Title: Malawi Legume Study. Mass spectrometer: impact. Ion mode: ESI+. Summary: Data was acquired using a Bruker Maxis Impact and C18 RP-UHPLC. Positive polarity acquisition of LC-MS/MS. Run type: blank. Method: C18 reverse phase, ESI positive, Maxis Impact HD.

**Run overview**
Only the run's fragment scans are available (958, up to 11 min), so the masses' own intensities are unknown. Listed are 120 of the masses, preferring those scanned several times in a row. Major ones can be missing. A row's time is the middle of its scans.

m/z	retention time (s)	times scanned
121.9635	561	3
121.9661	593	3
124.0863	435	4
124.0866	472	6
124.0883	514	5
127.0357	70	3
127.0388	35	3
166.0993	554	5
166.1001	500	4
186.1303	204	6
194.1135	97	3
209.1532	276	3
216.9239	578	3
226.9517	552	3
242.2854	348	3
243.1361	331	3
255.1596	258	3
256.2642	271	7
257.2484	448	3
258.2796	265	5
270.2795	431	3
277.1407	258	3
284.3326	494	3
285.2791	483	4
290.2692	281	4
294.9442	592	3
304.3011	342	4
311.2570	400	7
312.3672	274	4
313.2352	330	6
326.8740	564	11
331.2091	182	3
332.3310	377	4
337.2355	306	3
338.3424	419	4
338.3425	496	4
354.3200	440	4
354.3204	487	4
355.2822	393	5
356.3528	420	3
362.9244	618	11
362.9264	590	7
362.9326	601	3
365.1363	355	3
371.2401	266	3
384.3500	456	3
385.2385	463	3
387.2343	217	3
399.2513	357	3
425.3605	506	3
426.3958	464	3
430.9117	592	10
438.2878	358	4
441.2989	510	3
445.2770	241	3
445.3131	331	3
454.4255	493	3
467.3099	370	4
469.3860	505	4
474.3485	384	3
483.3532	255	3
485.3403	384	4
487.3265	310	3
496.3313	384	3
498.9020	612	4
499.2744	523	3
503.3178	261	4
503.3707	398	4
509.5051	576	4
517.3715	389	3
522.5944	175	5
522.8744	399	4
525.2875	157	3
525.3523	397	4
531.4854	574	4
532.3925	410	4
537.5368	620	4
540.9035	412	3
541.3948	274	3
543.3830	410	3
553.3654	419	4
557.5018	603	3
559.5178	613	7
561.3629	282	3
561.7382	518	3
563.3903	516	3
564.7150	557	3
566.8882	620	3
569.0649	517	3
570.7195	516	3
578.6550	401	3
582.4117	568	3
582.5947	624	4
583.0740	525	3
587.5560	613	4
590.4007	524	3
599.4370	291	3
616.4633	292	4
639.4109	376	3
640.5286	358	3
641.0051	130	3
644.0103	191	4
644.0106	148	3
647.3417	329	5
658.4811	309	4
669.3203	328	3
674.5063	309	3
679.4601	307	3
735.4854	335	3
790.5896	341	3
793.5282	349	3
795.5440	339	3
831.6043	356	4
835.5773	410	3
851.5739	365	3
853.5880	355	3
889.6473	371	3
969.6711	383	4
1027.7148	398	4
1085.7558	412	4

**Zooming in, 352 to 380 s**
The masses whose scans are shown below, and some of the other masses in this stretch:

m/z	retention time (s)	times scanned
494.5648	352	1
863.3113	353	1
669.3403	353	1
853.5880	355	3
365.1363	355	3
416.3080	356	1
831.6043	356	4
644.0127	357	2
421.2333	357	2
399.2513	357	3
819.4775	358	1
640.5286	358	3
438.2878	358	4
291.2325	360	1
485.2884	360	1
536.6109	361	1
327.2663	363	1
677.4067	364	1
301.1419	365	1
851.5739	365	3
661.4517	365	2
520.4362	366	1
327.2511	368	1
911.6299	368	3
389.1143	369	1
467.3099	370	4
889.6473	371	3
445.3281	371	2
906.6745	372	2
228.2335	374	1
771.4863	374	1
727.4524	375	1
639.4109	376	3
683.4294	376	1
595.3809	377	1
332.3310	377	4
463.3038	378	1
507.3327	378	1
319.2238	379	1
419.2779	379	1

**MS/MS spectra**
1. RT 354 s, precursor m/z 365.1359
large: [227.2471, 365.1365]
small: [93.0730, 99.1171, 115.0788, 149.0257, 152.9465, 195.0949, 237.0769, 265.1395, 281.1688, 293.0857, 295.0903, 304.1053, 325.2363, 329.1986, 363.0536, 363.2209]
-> Ion formula C20H22NaO5+; adduct and structure open. Another ion of the same compound would help confirm this.

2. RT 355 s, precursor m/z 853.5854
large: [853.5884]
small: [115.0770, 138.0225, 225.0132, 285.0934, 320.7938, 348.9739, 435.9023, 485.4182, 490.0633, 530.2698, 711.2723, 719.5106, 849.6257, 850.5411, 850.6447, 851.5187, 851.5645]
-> Ion formula C42H86NaO15+; adduct and structure open. Another ion of the same compound would help confirm this.

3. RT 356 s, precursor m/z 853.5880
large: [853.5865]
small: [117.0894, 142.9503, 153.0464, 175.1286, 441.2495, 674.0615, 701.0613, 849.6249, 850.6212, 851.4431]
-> Ion formula C42H86NaO15+; adduct and structure open. Another ion of the same compound would help confirm this.

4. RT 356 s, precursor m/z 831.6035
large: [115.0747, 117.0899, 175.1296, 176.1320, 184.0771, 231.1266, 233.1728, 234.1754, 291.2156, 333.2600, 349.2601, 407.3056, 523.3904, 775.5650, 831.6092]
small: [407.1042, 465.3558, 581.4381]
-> Formula: undetermined. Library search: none.

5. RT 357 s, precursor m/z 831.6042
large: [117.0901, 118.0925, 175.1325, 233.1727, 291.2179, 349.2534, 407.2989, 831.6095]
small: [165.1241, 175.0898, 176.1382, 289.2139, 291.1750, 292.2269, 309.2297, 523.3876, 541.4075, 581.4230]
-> Fragments: 175.1325 C9H19O3+, 117.0901 C6H13O2+. Likely CC(O)COC(C)COC(C)COC(C)COC(C)COC(C)COC(C)COC(C)COC(C)COC(C)COC(C)COC(C)COC(C)COC(C)CO (C42H86O15, [M+H]+). (p = 0.73). Class: Organooxygen compounds.
Possible structures for C42H86O15 [M+H]+ (probability):
- 73% CC(O)COC(C)COC(C)COC(C)COC(C)COC(C)COC(C)COC(C)COC(C)COC(C)COC(C)COC(C)COC(C)COC(C)CO
- 27% other

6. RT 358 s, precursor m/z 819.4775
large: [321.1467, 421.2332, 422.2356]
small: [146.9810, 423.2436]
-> Ion formula C36H78NaO14P2+; adduct and structure open. (p = 0.99) Class: Organic phosphoric acids and derivatives.

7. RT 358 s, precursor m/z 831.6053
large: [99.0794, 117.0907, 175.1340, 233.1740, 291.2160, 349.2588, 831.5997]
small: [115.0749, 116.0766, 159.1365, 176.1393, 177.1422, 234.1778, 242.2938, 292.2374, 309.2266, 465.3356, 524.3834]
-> Peaks explained: 291.2160 C15H31O5+, 233.1740 C12H25O4+, 175.1340 C9H19O3+, 117.0907 C6H13O2+. Likely CC(O)COC(C)COC(C)COC(C)COC(C)COC(C)COC(C)COC(C)COC(C)COC(C)COC(C)COC(C)COC(C)COC(C)CO (C42H86O15, [M+H]+). (p = 0.72). Class: Organooxygen compounds.
Possible structures for C42H86O15 [M+H]+ (probability):
- 72% CC(O)COC(C)COC(C)COC(C)COC(C)COC(C)COC(C)COC(C)COC(C)COC(C)COC(C)COC(C)COC(C)COC(C)CO
- 28% other

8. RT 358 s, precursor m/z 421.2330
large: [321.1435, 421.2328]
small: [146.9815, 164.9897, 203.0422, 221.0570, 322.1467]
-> Peaks explained: 321.1435 C12H27NaO6P+, 146.9815 C2H5NaO4P+. Ion formula C18H39NaO7P+; adduct and structure open. (p = 1.00) Class: Organic phosphoric acids and derivatives.

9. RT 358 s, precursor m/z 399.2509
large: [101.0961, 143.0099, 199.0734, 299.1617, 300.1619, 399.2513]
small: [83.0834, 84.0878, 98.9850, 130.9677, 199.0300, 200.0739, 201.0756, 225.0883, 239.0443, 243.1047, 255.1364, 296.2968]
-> Fragments: 299.1617 C12H28O6P+, 199.0734 C6H16O5P+, 143.0099 C2H8O5P+, 101.0961 C6H13O+. [M+H]+ of Tri(butoxyethyl)phosphate (C18H39O7P); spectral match. CCCCOCCOP(=O)(OCCOCCCC)OCCOCCCC. Compound class: Organic acids and derivatives / Organic phosphoric acids and derivatives.

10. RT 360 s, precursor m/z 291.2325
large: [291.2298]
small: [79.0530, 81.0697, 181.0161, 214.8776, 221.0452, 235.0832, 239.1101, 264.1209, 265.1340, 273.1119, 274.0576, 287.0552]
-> Best ion formula, uncertain: C19H31O2+. This scan alone may not settle the call.

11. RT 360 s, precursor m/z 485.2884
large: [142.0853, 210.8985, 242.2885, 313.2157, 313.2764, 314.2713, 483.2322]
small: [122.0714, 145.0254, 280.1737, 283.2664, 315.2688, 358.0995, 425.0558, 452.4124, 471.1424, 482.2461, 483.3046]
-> Fragment formulas: 313.2764 C19H37O3+, 313.2157 C14H34O5P+, 145.0254 C2H10O5P+. Probably LPG 16:0, C22H45O9P, as [M+H]+. (p = 0.75)

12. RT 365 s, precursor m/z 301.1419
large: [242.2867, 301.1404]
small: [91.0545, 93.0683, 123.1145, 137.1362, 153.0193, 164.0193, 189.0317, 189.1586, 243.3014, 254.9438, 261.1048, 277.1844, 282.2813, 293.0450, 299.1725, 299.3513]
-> Best ion formula, uncertain: C16H22NaO4+. This scan alone may not settle the call.

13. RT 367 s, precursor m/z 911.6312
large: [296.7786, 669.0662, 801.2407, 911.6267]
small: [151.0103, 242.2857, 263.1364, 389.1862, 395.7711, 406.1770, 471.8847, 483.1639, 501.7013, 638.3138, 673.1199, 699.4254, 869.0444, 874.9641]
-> Best ion formula, uncertain: C45H92NaO16+. Another ion of the same compound would help confirm this.

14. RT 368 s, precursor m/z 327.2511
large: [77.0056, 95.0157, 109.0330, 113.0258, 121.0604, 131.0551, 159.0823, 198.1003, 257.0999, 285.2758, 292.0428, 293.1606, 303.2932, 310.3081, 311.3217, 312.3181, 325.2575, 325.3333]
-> Best ion formula, uncertain: C19H35O4+. This scan alone may not settle the call. Much of the strong signal is not assigned to this ion.

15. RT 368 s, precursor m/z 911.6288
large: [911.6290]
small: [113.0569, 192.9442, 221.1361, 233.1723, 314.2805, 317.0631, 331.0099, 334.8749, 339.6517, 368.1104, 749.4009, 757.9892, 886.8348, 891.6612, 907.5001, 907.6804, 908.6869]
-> Best ion formula, uncertain: C45H92NaO16+. Another ion of the same compound would help confirm this.

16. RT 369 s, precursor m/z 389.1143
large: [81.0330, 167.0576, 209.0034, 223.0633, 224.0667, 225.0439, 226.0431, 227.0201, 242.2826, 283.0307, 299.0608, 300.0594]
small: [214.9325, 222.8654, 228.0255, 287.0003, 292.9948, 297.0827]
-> Best ion formula, uncertain: C22H17N2O5+. (p = 0.60)

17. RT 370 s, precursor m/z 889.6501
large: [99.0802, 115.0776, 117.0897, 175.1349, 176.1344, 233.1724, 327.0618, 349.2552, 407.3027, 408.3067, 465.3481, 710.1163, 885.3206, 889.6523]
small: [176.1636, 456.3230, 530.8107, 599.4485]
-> Assigned product ions: 465.3481 C35H45+, 407.3027 C21H43O7+, 349.2552 C25H33O+, 99.0802 C6H11O+. Best ion formula, uncertain: C45H93O16+.

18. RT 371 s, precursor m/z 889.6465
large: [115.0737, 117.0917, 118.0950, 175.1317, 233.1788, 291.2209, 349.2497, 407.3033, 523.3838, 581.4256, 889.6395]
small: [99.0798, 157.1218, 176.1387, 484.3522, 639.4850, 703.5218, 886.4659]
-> [M+H]+ of C45H92O16; best candidate, uncertain: CC(O)COC(C)COC(C)COC(C)COC(C)COC(C)COC(C)COC(C)COC(C)COC(C)COC(C)COC(C)COC(C)COC(C)COC(C)CO. (p = 0.63). Class: Organooxygen compounds.
Possible structures for C45H92O16 [M+H]+ (probability):
- 63% CC(O)COC(C)COC(C)COC(C)COC(C)COC(C)COC(C)COC(C)COC(C)COC(C)COC(C)COC(C)COC(C)COC(C)COC(C)CO
- 37% other

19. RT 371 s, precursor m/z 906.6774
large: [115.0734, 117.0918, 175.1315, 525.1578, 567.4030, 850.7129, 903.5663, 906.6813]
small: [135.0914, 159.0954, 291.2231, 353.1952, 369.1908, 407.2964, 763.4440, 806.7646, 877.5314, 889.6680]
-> Appears at about the same time as scan 18, and the two masses fit one molecule, C45H92O16, as [M+H]+ there and [M+NH4]+ here. Without that clue: Fragments with one fitting formula: 135.0914 C8H11N2+, 117.0918 C6H13O2+. Formula: undetermined. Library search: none.

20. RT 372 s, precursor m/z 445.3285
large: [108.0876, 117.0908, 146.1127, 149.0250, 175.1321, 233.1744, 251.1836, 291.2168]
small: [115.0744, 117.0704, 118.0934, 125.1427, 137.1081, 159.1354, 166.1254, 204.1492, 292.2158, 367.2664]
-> Fragments with one fitting formula: 137.1081 C8H13N2+, 117.0704 C9H9+. Formula: undetermined. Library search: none.

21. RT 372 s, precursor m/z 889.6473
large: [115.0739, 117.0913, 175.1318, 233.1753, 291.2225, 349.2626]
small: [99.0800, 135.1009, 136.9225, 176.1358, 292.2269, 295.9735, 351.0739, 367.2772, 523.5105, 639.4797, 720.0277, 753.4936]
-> Assigned product ions: 233.1753 C12H25O4+, 175.1318 C9H19O3+, 135.1009 C6H15O3+, 117.0913 C6H13O2+. [M+H]+ of C45H92O16; best candidate, uncertain: CC(O)COC(C)COC(C)COC(C)COC(C)COC(C)COC(C)COC(C)COC(C)COC(C)COC(C)COC(C)COC(C)COC(C)COC(C)CO. (p = 0.63). Class: Organooxygen compounds.
Possible structures for C45H92O16 [M+H]+ (probability):
- 63% CC(O)COC(C)COC(C)COC(C)COC(C)COC(C)COC(C)COC(C)COC(C)COC(C)COC(C)COC(C)COC(C)COC(C)COC(C)CO
- 37% other

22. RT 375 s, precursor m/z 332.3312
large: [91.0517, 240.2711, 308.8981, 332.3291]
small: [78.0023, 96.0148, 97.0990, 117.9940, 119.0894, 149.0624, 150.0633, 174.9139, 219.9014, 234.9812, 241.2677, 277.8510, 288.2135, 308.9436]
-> Best ion formula, uncertain: C23H42N+.

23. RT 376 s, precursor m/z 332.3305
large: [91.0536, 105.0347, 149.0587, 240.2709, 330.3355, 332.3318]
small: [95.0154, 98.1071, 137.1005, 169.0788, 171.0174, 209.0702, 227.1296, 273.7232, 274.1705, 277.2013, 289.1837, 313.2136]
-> [M]+ of C23H42N; a weak lead is Benzyl-dimethyl-tetradecylammonium, CCCCCCCCCCCCCC[N+](C)(C)Cc1ccccc1 or something close to it.

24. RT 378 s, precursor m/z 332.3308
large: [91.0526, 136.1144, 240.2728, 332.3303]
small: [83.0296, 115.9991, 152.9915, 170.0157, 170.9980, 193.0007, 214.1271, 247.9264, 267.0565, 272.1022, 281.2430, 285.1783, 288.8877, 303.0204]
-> Best ion formula, uncertain: C23H42N+.

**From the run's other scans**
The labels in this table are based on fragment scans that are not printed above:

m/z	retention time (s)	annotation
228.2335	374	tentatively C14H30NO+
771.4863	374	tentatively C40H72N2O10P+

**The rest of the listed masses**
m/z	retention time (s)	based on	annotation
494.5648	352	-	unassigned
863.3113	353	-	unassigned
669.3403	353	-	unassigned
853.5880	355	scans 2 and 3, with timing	probably [M+Na]+ of the molecule that gives 831.6043 (C42H86O15), usually a lab contaminant
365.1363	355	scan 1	probably C20H22NaO5+
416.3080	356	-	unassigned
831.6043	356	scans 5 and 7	likely CC(O)COC(C)COC(C)COC(C)COC(C)COC(C)COC(C)COC(C)COC(C)COC(C)COC(C)COC(C)COC(C)COC(C)CO, C42H86O15 [M+H]+, usually a lab contaminant
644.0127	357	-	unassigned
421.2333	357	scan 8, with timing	probably [M+Na]+ of the molecule that gives 399.2513 (putatively Tri(butoxyethyl)phosphate), usually a lab contaminant
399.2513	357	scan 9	putatively Tri(butoxyethyl)phosphate, C18H39O7P [M+H]+, usually a lab contaminant
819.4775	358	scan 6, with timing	probably [2M+Na]+ of the molecule that gives 399.2513 (putatively Tri(butoxyethyl)phosphate), usually a lab contaminant
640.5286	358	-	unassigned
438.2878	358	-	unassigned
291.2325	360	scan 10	tentatively C19H31O2+
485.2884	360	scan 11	likely LPG 16:0, C22H45O9P [M+H]+
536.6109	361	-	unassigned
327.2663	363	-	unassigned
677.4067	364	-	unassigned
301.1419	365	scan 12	tentatively C16H22NaO4+
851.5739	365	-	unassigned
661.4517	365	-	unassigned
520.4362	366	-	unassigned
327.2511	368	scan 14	tentatively C19H35O4+ (the spectrum may be mixed)
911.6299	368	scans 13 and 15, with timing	probably [M+Na]+ of the molecule that gives 889.6473 (C45H92O16), usually a lab contaminant
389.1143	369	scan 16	tentatively C22H17N2O5+
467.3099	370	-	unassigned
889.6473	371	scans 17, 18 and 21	tentatively CC(O)COC(C)COC(C)COC(C)COC(C)COC(C)COC(C)COC(C)COC(C)COC(C)COC(C)COC(C)COC(C)COC(C)COC(C)CO, C45H92O16 [M+H]+, usually a lab contaminant
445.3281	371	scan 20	unassigned
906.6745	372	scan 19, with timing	probably [M+NH4]+ of the molecule that gives 889.6473 (C45H92O16), usually a lab contaminant
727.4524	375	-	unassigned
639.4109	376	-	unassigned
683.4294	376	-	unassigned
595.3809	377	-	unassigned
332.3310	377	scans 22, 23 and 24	tentatively Benzyl-dimethyl-tetradecylammonium or an isomer, C23H42N [M]+, usually a lab contaminant
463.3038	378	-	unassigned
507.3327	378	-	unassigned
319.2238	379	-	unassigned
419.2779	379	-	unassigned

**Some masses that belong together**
- At 356 s, 2 masses probably come from one molecule, likely CC(O)COC(C)COC(C)COC(C)COC(C)COC(C)COC(C)COC(C)COC(C)COC(C)COC(C)COC(C)COC(C)COC(C)CO (C42H86O15), usually a lab contaminant: 831.6043 [M+H]+ and 853.5880 [M+Na]+.
- At 357 s, 3 masses probably come from one molecule, putatively Tri(butoxyethyl)phosphate (C18H39O7P), usually a lab contaminant: 399.2513 [M+H]+, 421.2333 [M+Na]+ and 819.4775 [2M+Na]+.
- At 371 s, 3 masses probably come from one molecule, tentatively CC(O)COC(C)COC(C)COC(C)COC(C)COC(C)COC(C)COC(C)COC(C)COC(C)COC(C)COC(C)COC(C)COC(C)COC(C)CO (C45H92O16), usually a lab contaminant: 889.6473 [M+H]+, 911.6299 [M+Na]+ and 906.6745 [M+NH4]+.